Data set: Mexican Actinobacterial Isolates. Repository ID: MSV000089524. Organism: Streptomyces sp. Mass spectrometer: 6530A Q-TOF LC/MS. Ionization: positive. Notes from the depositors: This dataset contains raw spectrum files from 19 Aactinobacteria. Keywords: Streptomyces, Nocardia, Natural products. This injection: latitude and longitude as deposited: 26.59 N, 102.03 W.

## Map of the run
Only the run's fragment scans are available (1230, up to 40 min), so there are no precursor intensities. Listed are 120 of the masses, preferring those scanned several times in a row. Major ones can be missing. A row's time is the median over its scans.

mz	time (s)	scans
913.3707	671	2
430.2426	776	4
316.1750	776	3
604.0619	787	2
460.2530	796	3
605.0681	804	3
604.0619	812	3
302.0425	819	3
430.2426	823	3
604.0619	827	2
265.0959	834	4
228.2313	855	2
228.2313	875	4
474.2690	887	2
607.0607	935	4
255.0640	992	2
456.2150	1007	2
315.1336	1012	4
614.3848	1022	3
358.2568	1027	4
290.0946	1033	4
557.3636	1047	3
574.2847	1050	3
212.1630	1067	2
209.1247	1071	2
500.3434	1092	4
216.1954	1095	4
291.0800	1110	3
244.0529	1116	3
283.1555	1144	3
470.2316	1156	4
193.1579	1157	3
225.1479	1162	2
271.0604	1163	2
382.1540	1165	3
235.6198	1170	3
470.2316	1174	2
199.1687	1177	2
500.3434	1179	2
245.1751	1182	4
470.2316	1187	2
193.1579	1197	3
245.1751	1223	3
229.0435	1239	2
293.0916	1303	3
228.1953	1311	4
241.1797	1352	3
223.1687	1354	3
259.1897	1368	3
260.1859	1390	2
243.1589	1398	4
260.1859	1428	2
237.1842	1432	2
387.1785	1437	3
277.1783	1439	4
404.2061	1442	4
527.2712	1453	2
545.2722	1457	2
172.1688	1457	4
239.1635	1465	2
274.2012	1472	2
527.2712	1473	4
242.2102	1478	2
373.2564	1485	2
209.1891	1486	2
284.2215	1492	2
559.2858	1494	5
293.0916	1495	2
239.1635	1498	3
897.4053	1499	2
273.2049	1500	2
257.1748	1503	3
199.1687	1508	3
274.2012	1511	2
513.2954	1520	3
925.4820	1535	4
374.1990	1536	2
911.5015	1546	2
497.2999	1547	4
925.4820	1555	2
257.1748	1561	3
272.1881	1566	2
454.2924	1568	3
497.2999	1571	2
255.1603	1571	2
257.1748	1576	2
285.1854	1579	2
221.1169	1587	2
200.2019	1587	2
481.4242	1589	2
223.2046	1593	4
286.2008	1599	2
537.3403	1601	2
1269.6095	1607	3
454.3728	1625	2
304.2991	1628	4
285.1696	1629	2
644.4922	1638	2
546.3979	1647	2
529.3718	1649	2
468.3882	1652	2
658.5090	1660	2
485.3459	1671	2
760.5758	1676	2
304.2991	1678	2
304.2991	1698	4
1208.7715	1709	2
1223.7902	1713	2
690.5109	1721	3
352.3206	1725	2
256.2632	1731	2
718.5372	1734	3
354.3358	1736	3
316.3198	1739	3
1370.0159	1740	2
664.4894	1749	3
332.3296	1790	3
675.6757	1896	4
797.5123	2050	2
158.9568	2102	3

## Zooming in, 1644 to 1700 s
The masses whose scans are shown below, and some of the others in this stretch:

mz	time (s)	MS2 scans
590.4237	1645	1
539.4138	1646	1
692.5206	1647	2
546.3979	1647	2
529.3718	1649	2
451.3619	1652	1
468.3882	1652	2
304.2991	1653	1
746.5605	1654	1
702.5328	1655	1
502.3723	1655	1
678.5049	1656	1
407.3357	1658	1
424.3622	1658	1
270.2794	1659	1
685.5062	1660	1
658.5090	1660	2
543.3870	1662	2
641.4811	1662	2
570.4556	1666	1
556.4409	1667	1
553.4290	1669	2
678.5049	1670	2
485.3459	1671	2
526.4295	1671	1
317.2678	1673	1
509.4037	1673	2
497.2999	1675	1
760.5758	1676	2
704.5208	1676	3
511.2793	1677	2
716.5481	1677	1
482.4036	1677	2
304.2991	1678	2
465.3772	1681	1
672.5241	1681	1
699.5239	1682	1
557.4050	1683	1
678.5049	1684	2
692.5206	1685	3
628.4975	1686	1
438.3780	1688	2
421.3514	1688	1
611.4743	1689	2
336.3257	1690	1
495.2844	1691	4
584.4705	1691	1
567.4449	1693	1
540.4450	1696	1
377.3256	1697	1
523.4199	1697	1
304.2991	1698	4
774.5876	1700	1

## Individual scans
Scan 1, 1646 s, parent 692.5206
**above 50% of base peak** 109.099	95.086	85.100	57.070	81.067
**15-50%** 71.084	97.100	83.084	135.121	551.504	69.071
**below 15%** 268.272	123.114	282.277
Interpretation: Likely formula C37H74NO8P ([M+H]+, ion C37H75NO8P+). Class: Glycerophospholipids.
Peak formulas, by exact mass: 57.070: C4H9+; 69.071: C5H9+; 71.084: C5H11+; 83.084: C6H11+; 85.100: C6H13+; 95.086: C7H11+; 97.100: C7H13+; 109.099: C8H13+; 282.277: C18H36NO+; 551.504: C35H67O4+

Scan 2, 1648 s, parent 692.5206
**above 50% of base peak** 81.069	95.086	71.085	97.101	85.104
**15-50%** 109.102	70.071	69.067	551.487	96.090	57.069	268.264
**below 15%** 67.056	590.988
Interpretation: Likely formula C37H74NO8P ([M+H]+, ion C37H75NO8P+). Class: Glycerophospholipids.
Peak formulas, by exact mass: 57.069: C4H9+; 67.056: C5H7+; 71.085: C5H11+; 81.069: C6H9+; 95.086: C7H11+; 97.101: C7H13+; 109.102: C8H13+; 268.264: C17H34NO+

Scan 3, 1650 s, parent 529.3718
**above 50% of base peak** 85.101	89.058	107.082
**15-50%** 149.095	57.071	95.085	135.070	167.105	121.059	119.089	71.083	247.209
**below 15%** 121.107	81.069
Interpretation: Ion formula probably C29H53O8+. Another ion of the same compound would help confirm this.
Peak formulas, by exact mass: 57.071: C4H9+; 81.069: C6H9+; 85.101: C6H13+; 95.085: C7H11+; 149.095: C10H13O+; 167.105: C10H15O2+

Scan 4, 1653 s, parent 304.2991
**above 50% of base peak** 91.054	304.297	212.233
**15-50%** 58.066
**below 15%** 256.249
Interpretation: Benzododecinium, CCCCCCCCCCCC[N+](C)(C)Cc1ccccc1 or a close isomer (C21H38N, [M]+). Class: Benzene and substituted derivatives.
Peak formulas, by exact mass: 58.066: C3H8N+; 91.054: C7H7+; 304.297: C21H38N+ (precursor)

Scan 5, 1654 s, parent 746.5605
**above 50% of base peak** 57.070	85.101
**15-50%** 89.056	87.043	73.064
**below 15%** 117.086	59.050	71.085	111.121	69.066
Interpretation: Ion formula probably C37H80NO13+.
Peak formulas, by exact mass: 57.070: C4H9+; 59.050: C3H7O+; 71.085: C5H11+; 73.064: C4H9O+; 85.101: C6H13+; 87.043: C4H7O2+
Possible structures for C37H76O13 [M+NH4]+ (probability): 0.14 CCCCCCCCCCCCCOCCOCCOCCOCCOCCOCCOCCOCCOCCOCCOCCOCCO; 0.03 CCCCCCCCCCCCOCCOCCOCCOCCOCCOCCOCCOCCOCCOCCOCCOCCOC; 0.03 CCCCCCCCCCCOCCOCCOCCOCCOCCOCCOCCOCCOCCOCCOCCOCCOCC (in silico); 0.80 other

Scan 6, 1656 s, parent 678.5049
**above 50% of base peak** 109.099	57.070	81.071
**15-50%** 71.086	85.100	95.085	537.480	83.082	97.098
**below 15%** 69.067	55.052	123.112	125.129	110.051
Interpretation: PE 31:0, C36H72NO8P, [M+H]+; phosphatidylethanolamine by its class-specific fragments.
Peak formulas, by exact mass: 55.052: C4H7+; 57.070: C4H9+; 71.086: C5H11+; 81.071: C6H9+; 85.100: C6H13+; 95.085: C7H11+; 109.099: C8H13+

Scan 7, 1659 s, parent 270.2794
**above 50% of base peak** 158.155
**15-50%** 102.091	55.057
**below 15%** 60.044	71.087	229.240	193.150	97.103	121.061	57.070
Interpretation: Likely formula C17H35NO ([M+H]+, ion C17H36NO+).
Peak formulas, by exact mass: 57.070: C4H9+; 60.044: C2H6NO+; 71.087: C5H11+; 97.103: C7H13+; 102.091: C5H12NO+; 158.155: C9H20NO+
Possible structures for C17H35NO [M+H]+ (probability): 0.14 N-(2-ethylhexyl)-3,5,5-trimethylhexanamide, CCCCC(CC)CNC(=O)CC(C)CC(C)(C)C; 0.03 CCCCCCCCNC(=O)CC(C)CC(C)(C)C (in silico); 0.83 other

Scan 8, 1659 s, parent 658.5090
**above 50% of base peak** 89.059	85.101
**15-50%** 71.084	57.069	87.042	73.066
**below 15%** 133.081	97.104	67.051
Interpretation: Tentatively C13-Alcohol-10-ethoxylate, CCCCCCCCCCCCCOCCOCCOCCOCCOCCOCCOCCOCCOCCOCCO or a related isomer (C33H68O11, [M+NH4]+). Class: Organooxygen compounds.
Peak formulas, by exact mass: 57.069: C4H9+; 71.084: C5H11+; 73.066: C4H9O+; 85.101: C6H13+; 89.059: C4H9O2+
Possible structures for C33H68O11 [M+NH4]+ (probability): 0.38 C13-Alcohol-10-ethoxylate, CCCCCCCCCCCCCOCCOCCOCCOCCOCCOCCOCCOCCOCCOCCO; 0.04 CC(C)CCCCCCCCCCOCCOCCOCCOCCOCCOCCOCCOCCOCCOCCO; 0.58 other

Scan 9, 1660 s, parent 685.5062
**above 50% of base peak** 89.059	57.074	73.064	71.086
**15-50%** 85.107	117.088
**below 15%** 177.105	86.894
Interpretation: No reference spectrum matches. Formula: undetermined. By mass alone: 89.059 C4H9O2+, 71.086 C5H11+. Possible markers: 89.059 (polyethylene glycol unit).

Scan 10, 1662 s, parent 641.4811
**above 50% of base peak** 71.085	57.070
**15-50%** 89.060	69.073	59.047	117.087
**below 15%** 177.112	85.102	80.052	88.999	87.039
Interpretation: Elutes with scan 8, and the two masses fit one molecule, C33H68O11, as [M+NH4]+ there and [M+H]+ here. The ion is then C33H69O11+.
Peak formulas, by exact mass: 57.070: C4H9+; 59.047: C3H7O+; 71.085: C5H11+; 85.102: C6H13+; 89.060: C4H9O2+; 177.112: C8H17O4+

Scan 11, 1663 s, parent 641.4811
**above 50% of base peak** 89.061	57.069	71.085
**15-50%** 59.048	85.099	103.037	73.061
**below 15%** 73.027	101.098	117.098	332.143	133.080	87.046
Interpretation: Appears at about the same time as scan 8, and the two masses fit one molecule, C33H68O11, as [M+NH4]+ there and [M+H]+ here. That would make the ion C33H69O11+.
Peak formulas, by exact mass: 57.069: C4H9+; 59.048: C3H7O+; 71.085: C5H11+; 73.027: C3H5O2+; 85.099: C6H13+; 89.061: C4H9O2+; 101.098: C6H13O+; 103.037: C4H7O3+

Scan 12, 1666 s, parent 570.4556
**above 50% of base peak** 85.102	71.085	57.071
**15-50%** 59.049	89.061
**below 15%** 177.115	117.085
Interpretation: Likely formula C29H60O9 ([M+NH4]+, ion C29H64NO9+). Class: Organooxygen compounds.
Peak formulas, by exact mass: 57.071: C4H9+; 59.049: C3H7O+; 71.085: C5H11+; 85.102: C6H13+; 89.061: C4H9O2+
Possible structures for C29H60O9 [M+NH4]+ (probability): 0.21 CCCCCCCCCCOCC(C)OCC(C)OCC(C)OCCOCCOCCOCCOCCO (in silico); 0.79 other

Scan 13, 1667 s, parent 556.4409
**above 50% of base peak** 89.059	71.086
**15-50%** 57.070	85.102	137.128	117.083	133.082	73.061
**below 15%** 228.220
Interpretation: [M+NH4]+ of C28H58O9; probably Octaethylene glycol monododecyl ether, CCCCCCCCCCCCOCCOCCOCCOCCOCCOCCOCCOCCO or a near isomer. Class: Organooxygen compounds.
Peak formulas, by exact mass: 57.070: C4H9+; 71.086: C5H11+; 85.102: C6H13+; 89.059: C4H9O2+

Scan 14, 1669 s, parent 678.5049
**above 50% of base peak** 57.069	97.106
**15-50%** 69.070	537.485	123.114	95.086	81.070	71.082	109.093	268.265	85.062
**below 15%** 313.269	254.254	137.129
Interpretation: Level 3: PE 31:0 | C36H72NO8P | [M+H]+.
Peak formulas, by exact mass: 57.069: C4H9+; 69.070: C5H9+; 81.070: C6H9+; 95.086: C7H11+; 268.265: C17H34NO+; 537.485: C34H65O4+

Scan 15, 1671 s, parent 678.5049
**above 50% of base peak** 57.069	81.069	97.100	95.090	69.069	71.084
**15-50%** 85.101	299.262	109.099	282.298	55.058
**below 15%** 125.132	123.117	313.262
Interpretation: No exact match. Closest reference: PE 28:0 ([M+H]+ 636.4599), shifted by +42.0470 (+C3H6). Likely C36H72NO8P, observed as [M+H]+. The scaffold is a hypothesis.
Peak formulas, by exact mass: 57.069: C4H9+; 69.069: C5H9+; 71.084: C5H11+; 81.069: C6H9+; 85.101: C6H13+; 97.100: C7H13+; 123.117: C9H15+; 125.132: C9H17+

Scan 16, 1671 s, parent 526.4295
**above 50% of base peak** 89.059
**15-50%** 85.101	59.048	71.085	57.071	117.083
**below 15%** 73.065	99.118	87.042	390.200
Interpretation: Likely formula C27H56O8 ([M+NH4]+, ion C27H60NO8+). Class: Organooxygen compounds.
Peak formulas, by exact mass: 57.071: C4H9+; 59.048: C3H7O+; 71.085: C5H11+; 73.065: C4H9O+; 85.101: C6H13+; 99.118: C7H15+
Possible structures for C27H56O8 [M+NH4]+ (probability): 0.46 CCCCCCCCCCCCCOCCOCCOCCOCCOCCOCCOCCO; 0.05 CC(C)CCCCCCCCCCOCCOCCOCCOCCOCCOCCOCCO; 0.49 other

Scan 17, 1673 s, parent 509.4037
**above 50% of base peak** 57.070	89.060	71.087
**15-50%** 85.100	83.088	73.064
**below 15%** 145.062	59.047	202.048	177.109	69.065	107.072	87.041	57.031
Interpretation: Appears at about the same time as scan 16, and the two masses fit one molecule, C27H56O8, as [M+NH4]+ there and [M+H]+ here. The ion is then C27H57O8+.
Peak formulas, by exact mass: 57.070: C4H9+; 59.047: C3H7O+; 71.087: C5H11+; 73.064: C4H9O+; 85.100: C6H13+

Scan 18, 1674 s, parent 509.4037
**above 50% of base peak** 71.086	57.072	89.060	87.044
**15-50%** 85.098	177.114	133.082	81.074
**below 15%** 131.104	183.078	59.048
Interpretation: Elutes with scan 16, and together they fit one molecule, C27H56O8, as [M+NH4]+ there and [M+H]+ here. The ion is then C27H57O8+.
Peak formulas, by exact mass: 59.048: C3H7O+; 71.086: C5H11+; 87.044: C4H7O2+

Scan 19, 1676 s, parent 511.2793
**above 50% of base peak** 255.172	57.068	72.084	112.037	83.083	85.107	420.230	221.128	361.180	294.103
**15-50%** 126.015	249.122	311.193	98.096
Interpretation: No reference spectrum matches. Formula: undetermined. By mass alone: 98.096 C6H12N+, 57.068 C4H9+.

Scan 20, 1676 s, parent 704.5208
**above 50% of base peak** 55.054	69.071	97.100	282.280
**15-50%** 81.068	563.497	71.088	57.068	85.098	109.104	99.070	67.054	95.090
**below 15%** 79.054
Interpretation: [M+H]+ of PE 33:1, C38H74NO8P (rule-based lipid annotation).
Peak formulas, by exact mass: 55.054: C4H7+; 67.054: C5H7+; 69.071: C5H9+; 79.054: C6H7+; 81.068: C6H9+; 97.100: C7H13+; 282.280: C18H36NO+

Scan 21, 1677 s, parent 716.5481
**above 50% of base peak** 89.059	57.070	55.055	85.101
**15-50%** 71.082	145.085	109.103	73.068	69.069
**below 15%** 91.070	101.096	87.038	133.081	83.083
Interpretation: Likely formula C36H74O12 ([M+NH4]+, ion C36H78NO12+). This scan alone may not settle the call.
Peak formulas, by exact mass: 55.055: C4H7+; 57.070: C4H9+; 69.069: C5H9+; 85.101: C6H13+; 89.059: C4H9O2+; 101.096: C6H13O+; 145.085: C7H13O3+
Possible structures for C36H74O12 [M+NH4]+ (probability): 0.10 CCCCCCCCOCC(C)OCC(C)OCC(C)OCC(C)OCC(C)OCC(C)OCCOCCOCCOCCOCCO (in silico); 0.90 other

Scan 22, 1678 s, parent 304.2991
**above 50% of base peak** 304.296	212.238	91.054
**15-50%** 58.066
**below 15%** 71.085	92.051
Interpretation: Benzododecinium, CCCCCCCCCCCC[N+](C)(C)Cc1ccccc1 or a close isomer (C21H38N, [M]+). Class: Benzene and substituted derivatives.
Peak formulas, by exact mass: 58.066: C3H8N+; 71.085: C5H11+; 91.054: C7H7+; 212.238: C14H30N+ (C7H8 lost); 304.296: C21H38N+ (precursor)

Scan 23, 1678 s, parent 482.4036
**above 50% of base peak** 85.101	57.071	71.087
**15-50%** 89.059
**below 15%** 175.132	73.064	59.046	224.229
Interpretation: Likely formula C25H52O7 ([M+NH4]+, ion C25H56NO7+). Class: Organooxygen compounds.
Peak formulas, by exact mass: 57.071: C4H9+; 71.087: C5H11+; 73.064: C4H9O+; 85.101: C6H13+; 175.132: C9H19O3+
Possible structures for C25H52O7 [M+NH4]+ (probability): 0.21 CCCCCCCCCCOCC(C)OCC(C)OCC(C)OCCOCCOCCO (in silico); 0.03 CCCCCCCCCCCCCOCCOCCOCCOCCOCCOCCO; 0.76 other

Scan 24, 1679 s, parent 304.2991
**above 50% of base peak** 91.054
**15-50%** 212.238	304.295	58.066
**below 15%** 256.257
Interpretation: Benzododecinium, CCCCCCCCCCCC[N+](C)(C)Cc1ccccc1 or a close isomer (C21H38N, [M]+). Class: Benzene and substituted derivatives.
Peak formulas, by exact mass: 58.066: C3H8N+; 91.054: C7H7+; 212.238: C14H30N+ (C7H8 lost)

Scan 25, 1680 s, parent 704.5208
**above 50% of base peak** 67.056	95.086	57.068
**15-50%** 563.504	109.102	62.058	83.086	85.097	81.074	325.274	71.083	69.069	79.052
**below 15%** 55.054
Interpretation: Lipid: PE 33:1 (C38H74NO8P, [M+H]+).
Peak formulas, by exact mass: 55.054: C4H7+; 57.068: C4H9+; 62.058: C2H8NO+; 67.056: C5H7+; 69.069: C5H9+; 83.086: C6H11+; 95.086: C7H11+; 109.102: C8H13+; 325.274: C20H37O3+; 563.504: C36H67O4+

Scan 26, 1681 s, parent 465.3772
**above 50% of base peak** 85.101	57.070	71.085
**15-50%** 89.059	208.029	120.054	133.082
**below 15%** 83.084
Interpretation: Appears at about the same time as scan 23, and the two masses fit one molecule, C25H52O7, as [M+NH4]+ there and [M+H]+ here. That would make the ion C25H53O7+.
Peak formulas, by exact mass: 57.070: C4H9+; 71.085: C5H11+; 83.084: C6H11+; 85.101: C6H13+

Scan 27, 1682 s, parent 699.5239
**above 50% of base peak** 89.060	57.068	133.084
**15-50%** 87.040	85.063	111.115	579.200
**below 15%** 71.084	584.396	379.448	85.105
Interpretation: Likely formula C36H74O12 ([M+H]+, ion C36H75O12+). Class: Organooxygen compounds.
Peak formulas, by exact mass: 57.068: C4H9+; 71.084: C5H11+; 89.060: C4H9O2+; 111.115: C8H15+; 133.084: C6H13O3+
Possible structures for C36H74O12 [M+H]+ (probability): 0.53 CCCCCCCCCCCCCCOCCOCCOCCOCCOCCOCCOCCOCCOCCOCCOCCO; 0.04 CCCCCCCCCCCCOCCCCOCCOCCOCCOCCOCCOCCOCCOCCOCCOCCO; 0.43 other

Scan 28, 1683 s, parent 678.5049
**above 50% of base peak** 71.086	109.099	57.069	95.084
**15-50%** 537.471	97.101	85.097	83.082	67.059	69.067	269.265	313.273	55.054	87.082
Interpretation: Likely formula C36H72NO8P ([M+H]+, ion C36H73NO8P+). Class: Glycerophospholipids.
Peak formulas, by exact mass: 55.054: C4H7+; 57.069: C4H9+; 71.086: C5H11+; 87.082: C5H11O+; 95.084: C7H11+; 97.101: C7H13+; 109.099: C8H13+; 313.273: C19H37O3+

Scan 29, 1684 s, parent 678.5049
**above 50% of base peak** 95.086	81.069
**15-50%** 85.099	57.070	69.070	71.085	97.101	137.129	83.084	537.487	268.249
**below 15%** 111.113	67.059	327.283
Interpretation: The ion is C36H73NO8P+. Class: Glycerophospholipids.
Peak formulas, by exact mass: 57.070: C4H9+; 69.070: C5H9+; 71.085: C5H11+; 81.069: C6H9+; 83.084: C6H11+; 95.086: C7H11+; 97.101: C7H13+; 537.487: C34H65O4+

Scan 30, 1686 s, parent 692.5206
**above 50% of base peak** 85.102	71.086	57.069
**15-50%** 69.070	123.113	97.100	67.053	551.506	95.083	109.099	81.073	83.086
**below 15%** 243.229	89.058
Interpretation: Level 3: PE 32:0 | C37H74NO8P | [M+H]+.
Peak formulas, by exact mass: 57.069: C4H9+; 67.053: C5H7+; 69.070: C5H9+; 71.086: C5H11+; 83.086: C6H11+; 85.102: C6H13+; 97.100: C7H13+; 243.229: C15H31O2+; 551.506: C35H67O4+

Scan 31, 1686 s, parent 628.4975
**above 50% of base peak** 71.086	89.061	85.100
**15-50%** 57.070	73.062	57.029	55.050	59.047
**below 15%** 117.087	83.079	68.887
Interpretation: Likely formula C32H66O10 ([M+NH4]+, ion C32H70NO10+). Class: Organooxygen compounds.
Peak formulas, by exact mass: 57.070: C4H9+; 59.047: C3H7O+; 71.086: C5H11+; 85.100: C6H13+; 89.061: C4H9O2+
Possible structures for C32H66O10 [M+NH4]+ (probability): 0.17 CCCCCCCCCCOCC(C)OCC(C)OCC(C)OCC(C)OCCOCCOCCOCCOCCO (in silico); 0.83 other

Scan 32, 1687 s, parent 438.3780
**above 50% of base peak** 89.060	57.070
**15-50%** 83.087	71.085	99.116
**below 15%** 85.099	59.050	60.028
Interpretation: The ion is C23H52NO6+. Another ion of the same compound would help confirm this.
Peak formulas, by exact mass: 57.070: C4H9+; 59.050: C3H7O+; 71.085: C5H11+; 83.087: C6H11+; 99.116: C7H15+

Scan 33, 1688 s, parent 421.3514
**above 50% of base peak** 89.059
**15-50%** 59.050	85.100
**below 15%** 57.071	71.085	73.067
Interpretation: Likely formula C23H48O6 ([M+H]+, ion C23H49O6+). Class: Organooxygen compounds.
Peak formulas, by exact mass: 57.071: C4H9+; 59.050: C3H7O+; 71.085: C5H11+; 85.100: C6H13+
Possible structures for C23H48O6 [M+H]+ (probability): 0.21 CCCCCCCCCCOCC(C)OCC(C)OCC(C)OCCOCCO (in silico); 0.79 other

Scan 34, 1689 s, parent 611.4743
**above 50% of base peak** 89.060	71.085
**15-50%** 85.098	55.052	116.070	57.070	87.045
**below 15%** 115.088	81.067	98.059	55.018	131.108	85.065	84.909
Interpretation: Elutes with scan 31, and the two masses fit one molecule, C32H66O10, as [M+NH4]+ there and [M+H]+ here. [M+H]+ of C32H66O10; probably CCCCCCCCCCCCCCOCCOCCOCCOCCOCCOCCOCCOCCOCCO or a near isomer.
Peak formulas, by exact mass: 55.018: C3H3O+; 55.052: C4H7+; 57.070: C4H9+; 71.085: C5H11+; 85.065: C5H9O+; 87.045: C4H7O2+; 89.060: C4H9O2+; 131.108: C7H15O2+

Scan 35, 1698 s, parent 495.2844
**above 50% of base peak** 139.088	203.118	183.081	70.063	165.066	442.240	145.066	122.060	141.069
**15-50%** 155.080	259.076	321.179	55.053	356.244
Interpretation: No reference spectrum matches. Formula: undetermined. By mass alone: 70.063 C4H8N+, 55.053 C4H7+. Possible markers: 70.063 (proline immonium).

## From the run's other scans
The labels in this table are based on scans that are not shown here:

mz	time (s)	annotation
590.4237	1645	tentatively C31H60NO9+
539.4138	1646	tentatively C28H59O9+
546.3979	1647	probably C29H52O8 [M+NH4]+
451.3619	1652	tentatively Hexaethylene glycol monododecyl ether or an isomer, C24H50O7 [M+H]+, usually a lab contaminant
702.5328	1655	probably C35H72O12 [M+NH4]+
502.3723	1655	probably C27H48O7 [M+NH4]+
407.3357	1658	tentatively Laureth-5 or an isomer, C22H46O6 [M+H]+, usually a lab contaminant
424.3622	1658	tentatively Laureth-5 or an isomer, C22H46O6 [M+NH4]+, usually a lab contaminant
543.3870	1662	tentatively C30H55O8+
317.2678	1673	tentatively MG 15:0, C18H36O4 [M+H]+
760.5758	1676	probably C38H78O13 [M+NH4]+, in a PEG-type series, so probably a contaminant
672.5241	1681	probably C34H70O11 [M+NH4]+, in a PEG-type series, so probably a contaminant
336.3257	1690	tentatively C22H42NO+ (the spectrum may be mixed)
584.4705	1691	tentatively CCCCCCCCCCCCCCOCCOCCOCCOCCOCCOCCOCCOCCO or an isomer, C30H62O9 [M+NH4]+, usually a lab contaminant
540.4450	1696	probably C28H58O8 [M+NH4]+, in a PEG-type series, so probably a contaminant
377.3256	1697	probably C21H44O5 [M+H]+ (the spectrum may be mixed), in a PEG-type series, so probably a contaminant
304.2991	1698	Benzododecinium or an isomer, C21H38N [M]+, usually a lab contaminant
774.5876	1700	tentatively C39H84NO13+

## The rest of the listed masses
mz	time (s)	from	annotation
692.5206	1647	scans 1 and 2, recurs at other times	probably C37H74NO8P [M+H]+ (perhaps background, or a peak's tail)
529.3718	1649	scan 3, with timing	probably [M+H]+ of the molecule that gives 546.3979 (C29H52O8)
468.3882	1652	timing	probably [M+NH4]+ of the molecule that gives 451.3619 (tentatively Hexaethylene glycol monododecyl ether or an isomer), usually a lab contaminant
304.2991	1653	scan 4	Benzododecinium or an isomer, C21H38N [M]+, usually a lab contaminant
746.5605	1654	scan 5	tentatively C37H80NO13+
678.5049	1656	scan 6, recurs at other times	PE 31:0, C36H72NO8P [M+H]+ (perhaps background, or a peak's tail)
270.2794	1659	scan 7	probably C17H35NO [M+H]+
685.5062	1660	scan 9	unknown
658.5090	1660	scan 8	tentatively C13-Alcohol-10-ethoxylate or an isomer, C33H68O11 [M+NH4]+, usually a lab contaminant
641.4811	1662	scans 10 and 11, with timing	probably [M+H]+ of the molecule that gives 658.5090 (tentatively C13-Alcohol-10-ethoxylate or an isomer), usually a lab contaminant
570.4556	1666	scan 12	probably C29H60O9 [M+NH4]+
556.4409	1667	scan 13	likely Octaethylene glycol monododecyl ether or an isomer, C28H58O9 [M+NH4]+, usually a lab contaminant
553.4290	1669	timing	probably [M+H]+ of the molecule that gives 570.4556 (C29H60O9)
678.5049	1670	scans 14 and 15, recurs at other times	PE 31:0, C36H72NO8P [M+H]+ (perhaps background, or a peak's tail)
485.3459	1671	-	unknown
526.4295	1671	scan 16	probably C27H56O8 [M+NH4]+
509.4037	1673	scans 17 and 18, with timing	probably [M+H]+ of the molecule that gives 526.4295 (C27H56O8)
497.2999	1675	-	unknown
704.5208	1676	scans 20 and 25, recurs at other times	PE 33:1, C38H74NO8P [M+H]+ (perhaps background, or a peak's tail)
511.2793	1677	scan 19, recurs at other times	unknown (perhaps background, or a peak's tail)
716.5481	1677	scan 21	probably C36H74O12 [M+NH4]+, in a PEG-type series, so probably a contaminant
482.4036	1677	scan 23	probably C25H52O7 [M+NH4]+
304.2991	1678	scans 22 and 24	Benzododecinium or an isomer, C21H38N [M]+, usually a lab contaminant
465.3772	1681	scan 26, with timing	probably [M+H]+ of the molecule that gives 482.4036 (C25H52O7)
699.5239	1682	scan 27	probably C36H74O12 [M+H]+
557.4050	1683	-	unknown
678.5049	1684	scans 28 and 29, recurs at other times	probably C36H72NO8P [M+H]+ (perhaps background, or a peak's tail)
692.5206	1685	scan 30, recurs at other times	PE 32:0, C37H74NO8P [M+H]+ (perhaps background, or a peak's tail)
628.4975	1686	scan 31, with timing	probably [M+NH4]+ of the molecule that gives 611.4743 (likely CCCCCCCCCCCCCCOCCOCCOCCOCCOCCOCCOCCOCCOCCO or an isomer), usually a lab contaminant
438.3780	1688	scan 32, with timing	probably [M+NH4]+ of the molecule that gives 421.3514 (C23H48O6), in a PEG-type series, so probably a contaminant
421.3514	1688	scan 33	probably C23H48O6 [M+H]+, in a PEG-type series, so probably a contaminant
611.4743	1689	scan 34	likely CCCCCCCCCCCCCCOCCOCCOCCOCCOCCOCCOCCOCCOCCO or an isomer, C32H66O10 [M+H]+, usually a lab contaminant
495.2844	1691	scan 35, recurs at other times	unknown (perhaps background, or a peak's tail)
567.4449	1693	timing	probably [M+H]+ of the molecule that gives 584.4705 (tentatively CCCCCCCCCCCCCCOCCOCCOCCOCCOCCOCCOCCOCCO or an isomer), usually a lab contaminant
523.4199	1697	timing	probably [M+H]+ of the molecule that gives 540.4450 (C28H58O8), in a PEG-type series, so probably a contaminant

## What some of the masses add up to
- At 1647 s, 2 masses probably come from one molecule, C29H52O8: 546.3979 [M+NH4]+ and 529.3718 [M+H]+.
- At 1652 s, 2 masses probably come from one molecule, tentatively Hexaethylene glycol monododecyl ether or an isomer (C24H50O7), usually a lab contaminant: 451.3619 [M+H]+ and 468.3882 [M+NH4]+.
- At 1660 s, 2 masses probably come from one molecule, tentatively C13-Alcohol-10-ethoxylate or an isomer (C33H68O11), usually a lab contaminant: 658.5090 [M+NH4]+ and 641.4811 [M+H]+.
- At 1666 s, 2 masses probably come from one molecule, C29H60O9: 570.4556 [M+NH4]+ and 553.4290 [M+H]+.
- At 1671 s, 2 masses probably come from one molecule, C27H56O8: 526.4295 [M+NH4]+ and 509.4037 [M+H]+.
- At 1677 s, 2 masses probably come from one molecule, C25H52O7: 482.4036 [M+NH4]+ and 465.3772 [M+H]+.
- At 1688 s, 2 masses probably come from one molecule, C23H48O6, in a PEG-type series, so probably a contaminant: 421.3514 [M+H]+ and 438.3780 [M+NH4]+.
- At 1689 s, 2 masses probably come from one molecule, likely CCCCCCCCCCCCCCOCCOCCOCCOCCOCCOCCOCCOCCOCCO or an isomer (C32H66O10), usually a lab contaminant: 611.4743 [M+H]+ and 628.4975 [M+NH4]+.
- At 1691 s, 2 masses probably come from one molecule, tentatively CCCCCCCCCCCCCCOCCOCCOCCOCCOCCOCCOCCOCCO or an isomer (C30H62O9), usually a lab contaminant: 584.4705 [M+NH4]+ and 567.4449 [M+H]+.
- At 1696 s, 2 masses probably come from one molecule, C28H58O8, in a PEG-type series, so probably a contaminant: 540.4450 [M+NH4]+ and 523.4199 [M+H]+.